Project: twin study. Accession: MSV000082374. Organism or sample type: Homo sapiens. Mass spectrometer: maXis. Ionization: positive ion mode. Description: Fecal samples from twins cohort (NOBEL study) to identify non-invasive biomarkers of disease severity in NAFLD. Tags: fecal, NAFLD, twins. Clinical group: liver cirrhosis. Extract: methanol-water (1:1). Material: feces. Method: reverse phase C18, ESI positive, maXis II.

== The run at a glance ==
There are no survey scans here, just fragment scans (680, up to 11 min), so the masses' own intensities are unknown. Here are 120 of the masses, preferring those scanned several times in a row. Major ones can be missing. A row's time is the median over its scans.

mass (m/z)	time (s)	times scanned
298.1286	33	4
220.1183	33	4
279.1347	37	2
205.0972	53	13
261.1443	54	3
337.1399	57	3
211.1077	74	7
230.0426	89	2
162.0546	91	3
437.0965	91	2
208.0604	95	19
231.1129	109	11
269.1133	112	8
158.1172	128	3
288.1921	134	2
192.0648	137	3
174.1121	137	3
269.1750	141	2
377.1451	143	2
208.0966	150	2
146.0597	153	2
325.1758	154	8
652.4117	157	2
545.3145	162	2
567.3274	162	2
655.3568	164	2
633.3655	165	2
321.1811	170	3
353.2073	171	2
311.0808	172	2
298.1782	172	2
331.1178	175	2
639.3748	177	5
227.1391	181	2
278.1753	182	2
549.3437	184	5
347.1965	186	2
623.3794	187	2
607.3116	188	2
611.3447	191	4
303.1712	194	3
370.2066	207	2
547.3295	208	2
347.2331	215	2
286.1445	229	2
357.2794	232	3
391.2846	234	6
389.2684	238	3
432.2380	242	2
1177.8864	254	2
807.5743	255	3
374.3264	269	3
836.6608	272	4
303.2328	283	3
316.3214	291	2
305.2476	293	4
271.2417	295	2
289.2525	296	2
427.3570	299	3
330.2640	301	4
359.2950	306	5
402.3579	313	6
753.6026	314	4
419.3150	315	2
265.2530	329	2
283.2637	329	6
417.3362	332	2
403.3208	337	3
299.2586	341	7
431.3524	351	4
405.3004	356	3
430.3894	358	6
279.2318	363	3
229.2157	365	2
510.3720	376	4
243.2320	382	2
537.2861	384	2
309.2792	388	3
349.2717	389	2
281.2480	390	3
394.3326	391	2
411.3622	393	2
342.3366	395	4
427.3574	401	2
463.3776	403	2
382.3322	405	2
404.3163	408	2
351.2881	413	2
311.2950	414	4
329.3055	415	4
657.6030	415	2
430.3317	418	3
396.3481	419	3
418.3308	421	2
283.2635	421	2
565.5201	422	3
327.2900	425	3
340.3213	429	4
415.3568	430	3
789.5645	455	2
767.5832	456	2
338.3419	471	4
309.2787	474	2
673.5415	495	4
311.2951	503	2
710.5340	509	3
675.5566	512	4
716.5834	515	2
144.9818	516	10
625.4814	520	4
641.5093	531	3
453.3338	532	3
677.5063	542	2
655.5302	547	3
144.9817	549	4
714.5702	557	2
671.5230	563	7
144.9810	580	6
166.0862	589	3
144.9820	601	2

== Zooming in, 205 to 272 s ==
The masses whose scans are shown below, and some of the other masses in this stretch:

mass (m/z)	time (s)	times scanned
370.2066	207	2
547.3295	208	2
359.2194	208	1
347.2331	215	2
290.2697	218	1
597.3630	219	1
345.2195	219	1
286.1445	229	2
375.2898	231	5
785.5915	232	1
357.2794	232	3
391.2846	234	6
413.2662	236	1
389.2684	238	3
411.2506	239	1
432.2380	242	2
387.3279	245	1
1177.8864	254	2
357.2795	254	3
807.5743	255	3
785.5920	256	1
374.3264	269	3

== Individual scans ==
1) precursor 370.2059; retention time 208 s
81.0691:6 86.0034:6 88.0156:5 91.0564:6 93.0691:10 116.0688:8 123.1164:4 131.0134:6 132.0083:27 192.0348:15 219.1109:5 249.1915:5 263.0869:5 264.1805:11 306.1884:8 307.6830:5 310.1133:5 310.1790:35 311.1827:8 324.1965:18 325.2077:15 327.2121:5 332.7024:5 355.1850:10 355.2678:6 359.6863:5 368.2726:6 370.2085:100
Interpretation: Neutral losses: CH2O2 + H2O to 306.1884. Small ions: 123.1164 C9H15+, 93.0691 C7H9+, 81.0691 C6H9+.

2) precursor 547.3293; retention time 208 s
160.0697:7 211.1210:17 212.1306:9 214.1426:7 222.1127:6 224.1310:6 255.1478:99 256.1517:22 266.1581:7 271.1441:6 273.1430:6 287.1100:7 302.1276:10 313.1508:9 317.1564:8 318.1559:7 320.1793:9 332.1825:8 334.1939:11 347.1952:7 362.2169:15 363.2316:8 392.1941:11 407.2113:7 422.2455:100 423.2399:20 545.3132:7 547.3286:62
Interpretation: Likely formula C32H42N4O4 ([M+H]+, ion C32H43N4O4+). This scan alone may not settle the call.
Assigned peaks:
547.3286: C32H43N4O4+ precursor
422.2455: C30H32NO+
392.1941: C23H26N3O3+
363.2316: C25H31O2+
362.2169: C20H30N2O4+•
347.1952: C19H27N2O4+
302.1276: C19H16N3O+
271.1441: C16H19N2O2+
255.1478: C16H19N2O+
222.1127: C12H16NO3+
214.1426: C11H20NO3+

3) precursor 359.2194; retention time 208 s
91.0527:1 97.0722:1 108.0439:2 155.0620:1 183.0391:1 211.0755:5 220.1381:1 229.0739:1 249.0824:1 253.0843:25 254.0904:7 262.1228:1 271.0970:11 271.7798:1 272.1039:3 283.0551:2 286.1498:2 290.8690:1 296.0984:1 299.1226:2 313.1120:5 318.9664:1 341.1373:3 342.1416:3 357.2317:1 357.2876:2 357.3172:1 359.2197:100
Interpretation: Ion formula probably C20H32NaO4+.

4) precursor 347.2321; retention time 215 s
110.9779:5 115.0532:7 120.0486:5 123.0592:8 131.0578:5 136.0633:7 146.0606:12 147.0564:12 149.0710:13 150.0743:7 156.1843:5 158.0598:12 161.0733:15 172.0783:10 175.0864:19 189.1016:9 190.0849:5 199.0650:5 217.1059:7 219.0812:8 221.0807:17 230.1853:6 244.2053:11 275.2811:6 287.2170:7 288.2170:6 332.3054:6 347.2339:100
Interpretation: Ion formula probably C20H31N2O3+.

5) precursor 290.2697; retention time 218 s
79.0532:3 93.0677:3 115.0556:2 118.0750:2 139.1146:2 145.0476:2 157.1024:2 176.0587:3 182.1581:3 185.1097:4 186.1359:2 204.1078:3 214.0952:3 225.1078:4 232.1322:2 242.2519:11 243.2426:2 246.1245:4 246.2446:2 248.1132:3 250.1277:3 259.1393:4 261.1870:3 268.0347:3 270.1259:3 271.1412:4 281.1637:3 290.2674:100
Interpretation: Ion formula probably C16H36NO3+. This scan alone may not settle the call.

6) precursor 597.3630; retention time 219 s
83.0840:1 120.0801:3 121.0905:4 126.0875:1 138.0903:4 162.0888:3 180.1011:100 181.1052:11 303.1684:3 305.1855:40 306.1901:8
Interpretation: [M+H]+ of C33H48N4O6, probably Stercobilinogen, CCC1C(=O)NC(Cc2[nH]c(Cc3[nH]c(CC4NC(=O)C(C)C4CC)c(C)c3CCC(=O)O)c(CCC(=O)O)c2C)C1C.
Ranked candidates for C33H48N4O6 [M+H]+:
Stercobilinogen, CCC1C(=O)NC(Cc2[nH]c(Cc3[nH]c(CC4NC(=O)C(C)C4CC)c(C)c3CCC(=O)O)c(CCC(=O)O)c2C)C1C: 72%
not listed: 28%
Assigned peaks:
305.1855: C17H25N2O3+
180.1011: C10H14NO2+

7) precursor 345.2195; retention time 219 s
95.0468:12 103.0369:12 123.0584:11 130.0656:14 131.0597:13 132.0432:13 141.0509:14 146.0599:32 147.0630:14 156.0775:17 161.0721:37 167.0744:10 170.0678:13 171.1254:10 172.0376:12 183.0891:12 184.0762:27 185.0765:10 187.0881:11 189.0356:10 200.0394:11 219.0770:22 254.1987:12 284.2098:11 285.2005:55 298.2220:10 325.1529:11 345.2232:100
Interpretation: Small ions: 131.0597 C8H7N2+, 130.0656 C9H8N+. Often a marker: 130.0656 (indole methylene); isomers are possible.

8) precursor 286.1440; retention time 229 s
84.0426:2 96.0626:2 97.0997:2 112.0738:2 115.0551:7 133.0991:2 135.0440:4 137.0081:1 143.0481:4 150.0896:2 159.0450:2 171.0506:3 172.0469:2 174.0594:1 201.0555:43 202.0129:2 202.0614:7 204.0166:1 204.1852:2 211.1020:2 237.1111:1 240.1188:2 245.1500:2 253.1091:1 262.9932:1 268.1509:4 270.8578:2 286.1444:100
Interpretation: Composition C17H20NO3+; not identified further.

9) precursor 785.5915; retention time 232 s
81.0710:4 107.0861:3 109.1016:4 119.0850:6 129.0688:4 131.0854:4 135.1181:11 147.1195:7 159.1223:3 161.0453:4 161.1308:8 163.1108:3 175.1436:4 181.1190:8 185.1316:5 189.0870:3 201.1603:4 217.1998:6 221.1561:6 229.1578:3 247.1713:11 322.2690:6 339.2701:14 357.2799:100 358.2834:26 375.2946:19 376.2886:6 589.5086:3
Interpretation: Composition C48H81O8+; not identified further.

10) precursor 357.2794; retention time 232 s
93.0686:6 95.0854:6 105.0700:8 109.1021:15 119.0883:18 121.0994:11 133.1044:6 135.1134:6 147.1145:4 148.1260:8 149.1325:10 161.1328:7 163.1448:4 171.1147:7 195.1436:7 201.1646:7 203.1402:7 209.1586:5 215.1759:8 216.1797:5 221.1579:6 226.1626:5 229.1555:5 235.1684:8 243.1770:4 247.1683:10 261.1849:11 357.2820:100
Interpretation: Small ions: 161.1328 C12H17+, 149.1325 C11H17+, 105.0700 C8H9+, 95.0854 C7H11+.

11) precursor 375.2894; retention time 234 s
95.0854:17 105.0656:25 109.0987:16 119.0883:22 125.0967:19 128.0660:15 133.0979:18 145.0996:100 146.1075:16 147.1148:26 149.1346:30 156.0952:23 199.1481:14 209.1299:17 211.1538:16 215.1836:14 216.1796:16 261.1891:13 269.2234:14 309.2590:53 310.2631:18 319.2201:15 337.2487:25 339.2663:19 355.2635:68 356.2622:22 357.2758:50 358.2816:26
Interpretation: Composition C24H39O3+; not identified further. Much of the strong signal is not assigned to this ion.

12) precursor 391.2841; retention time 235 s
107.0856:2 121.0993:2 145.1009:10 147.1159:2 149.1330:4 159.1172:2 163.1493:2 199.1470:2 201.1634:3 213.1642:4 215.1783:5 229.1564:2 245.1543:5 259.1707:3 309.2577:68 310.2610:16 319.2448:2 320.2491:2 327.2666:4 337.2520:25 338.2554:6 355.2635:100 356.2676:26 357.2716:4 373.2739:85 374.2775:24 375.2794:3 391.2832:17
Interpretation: 12-Ketolithocholic acid, C24H38O4, [M+H]+, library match (level 2). SMILES C12CCC3C(CC(=O)C4(C)C(C(C)CCC(=O)O)CCC34)C1(C)CCC(O)C2.
Assigned peaks:
391.2832: C24H39O4+ precursor
373.2739: C24H37O3+
355.2635: C24H35O2+
337.2520: C24H33O+
327.2666: C23H35O+
309.2577: C23H33+
215.1783: C16H23+
213.1642: C16H21+
201.1634: C15H21+
199.1470: C15H19+
145.1009: C11H13+

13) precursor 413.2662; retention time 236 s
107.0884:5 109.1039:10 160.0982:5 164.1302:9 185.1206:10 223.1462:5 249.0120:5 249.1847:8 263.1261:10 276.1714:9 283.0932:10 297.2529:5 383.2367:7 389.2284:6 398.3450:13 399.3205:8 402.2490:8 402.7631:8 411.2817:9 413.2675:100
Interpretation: Elutes with scan 12, and together they fit one molecule, C24H38O4, as [M+H]+ there and [M+Na]+ here. So this ion is probably C24H38NaO4+.

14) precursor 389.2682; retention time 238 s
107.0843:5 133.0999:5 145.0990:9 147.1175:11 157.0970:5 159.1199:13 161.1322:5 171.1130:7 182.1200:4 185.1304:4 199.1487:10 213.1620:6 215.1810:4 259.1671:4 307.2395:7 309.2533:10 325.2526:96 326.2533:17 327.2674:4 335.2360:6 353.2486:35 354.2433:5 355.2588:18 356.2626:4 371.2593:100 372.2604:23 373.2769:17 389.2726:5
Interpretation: Composition C24H37O4+; not identified further. This scan alone may not settle the call.

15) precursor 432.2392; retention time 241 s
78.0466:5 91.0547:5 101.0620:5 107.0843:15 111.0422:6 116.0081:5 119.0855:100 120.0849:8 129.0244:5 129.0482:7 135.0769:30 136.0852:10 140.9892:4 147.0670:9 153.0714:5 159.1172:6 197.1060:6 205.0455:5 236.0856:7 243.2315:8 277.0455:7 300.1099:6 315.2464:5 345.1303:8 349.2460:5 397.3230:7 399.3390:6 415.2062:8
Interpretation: Ion formula probably C24H34NO6+.
Assigned peaks:
345.1303: C19H21O6+
159.1172: C12H15+
119.0855: C9H11+
107.0843: C8H11+
91.0547: C7H7+

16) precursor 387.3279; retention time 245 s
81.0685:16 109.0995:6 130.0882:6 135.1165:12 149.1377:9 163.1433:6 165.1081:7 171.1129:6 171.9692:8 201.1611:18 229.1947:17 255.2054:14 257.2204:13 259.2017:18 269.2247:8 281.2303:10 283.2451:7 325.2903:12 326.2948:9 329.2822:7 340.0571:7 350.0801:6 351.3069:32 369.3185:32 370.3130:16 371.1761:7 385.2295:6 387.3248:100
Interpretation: Ion formula probably C26H43O2+. This scan alone may not settle the call.

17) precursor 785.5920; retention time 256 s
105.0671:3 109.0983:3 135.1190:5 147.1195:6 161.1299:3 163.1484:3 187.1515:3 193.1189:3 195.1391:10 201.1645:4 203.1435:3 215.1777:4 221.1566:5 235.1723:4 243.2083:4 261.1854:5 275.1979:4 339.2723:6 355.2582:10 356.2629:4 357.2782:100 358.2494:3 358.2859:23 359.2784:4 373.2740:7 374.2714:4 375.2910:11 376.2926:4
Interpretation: Composition C48H81O8+; not identified further. This scan alone may not settle the call.
Assigned peaks:
373.2740: C24H37O3+
358.2859: C24H38O2+•
357.2782: C24H37O2+
261.1854: C17H25O2+

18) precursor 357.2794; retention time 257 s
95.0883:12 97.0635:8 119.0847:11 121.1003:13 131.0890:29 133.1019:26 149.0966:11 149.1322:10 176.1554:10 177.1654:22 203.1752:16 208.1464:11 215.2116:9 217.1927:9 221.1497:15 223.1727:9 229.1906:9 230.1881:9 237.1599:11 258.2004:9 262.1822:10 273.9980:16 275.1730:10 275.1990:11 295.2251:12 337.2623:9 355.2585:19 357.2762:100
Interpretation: Composition C24H37O2+; not identified further. This scan alone may not settle the call.

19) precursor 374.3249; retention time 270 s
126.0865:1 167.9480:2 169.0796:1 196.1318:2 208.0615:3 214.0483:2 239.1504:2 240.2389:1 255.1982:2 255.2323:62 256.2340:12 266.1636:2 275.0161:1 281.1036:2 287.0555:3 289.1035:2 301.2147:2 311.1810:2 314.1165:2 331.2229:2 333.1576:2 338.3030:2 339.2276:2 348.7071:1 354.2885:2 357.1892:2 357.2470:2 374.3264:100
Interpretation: Ion formula probably C21H44NO4+. This scan alone may not settle the call.
Assigned peaks:
374.3264: C21H44NO4+ precursor
255.2323: C16H31O2+

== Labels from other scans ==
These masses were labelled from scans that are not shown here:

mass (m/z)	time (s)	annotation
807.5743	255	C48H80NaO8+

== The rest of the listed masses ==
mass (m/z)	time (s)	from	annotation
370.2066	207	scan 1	unassigned
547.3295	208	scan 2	probably C32H42N4O4 [M+H]+
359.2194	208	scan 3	tentatively C20H32NaO4+
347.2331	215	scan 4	tentatively C20H31N2O3+
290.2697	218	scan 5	tentatively C16H36NO3+
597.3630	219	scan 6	likely Stercobilinogen, C33H48N4O6 [M+H]+
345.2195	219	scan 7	unassigned
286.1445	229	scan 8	probably C17H20NO3+
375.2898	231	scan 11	probably C24H39O3+ (the spectrum may be mixed)
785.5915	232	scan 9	probably C48H81O8+
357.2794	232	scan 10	unassigned
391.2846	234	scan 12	putatively 12-Ketolithocholic acid, C24H38O4 [M+H]+
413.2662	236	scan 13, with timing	probably [M+Na]+ of the molecule that gives 391.2846 (putatively 12-Ketolithocholic acid)
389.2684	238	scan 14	probably C24H37O4+
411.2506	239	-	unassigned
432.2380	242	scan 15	tentatively C24H34NO6+
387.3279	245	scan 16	tentatively C26H43O2+
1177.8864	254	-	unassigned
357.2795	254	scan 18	probably C24H37O2+
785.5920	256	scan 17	probably C48H81O8+
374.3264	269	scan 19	tentatively C21H44NO4+

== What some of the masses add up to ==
- At 234 s, 2 masses probably come from one molecule, putatively 12-Ketolithocholic acid (C24H38O4): 391.2846 [M+H]+ and 413.2662 [M+Na]+.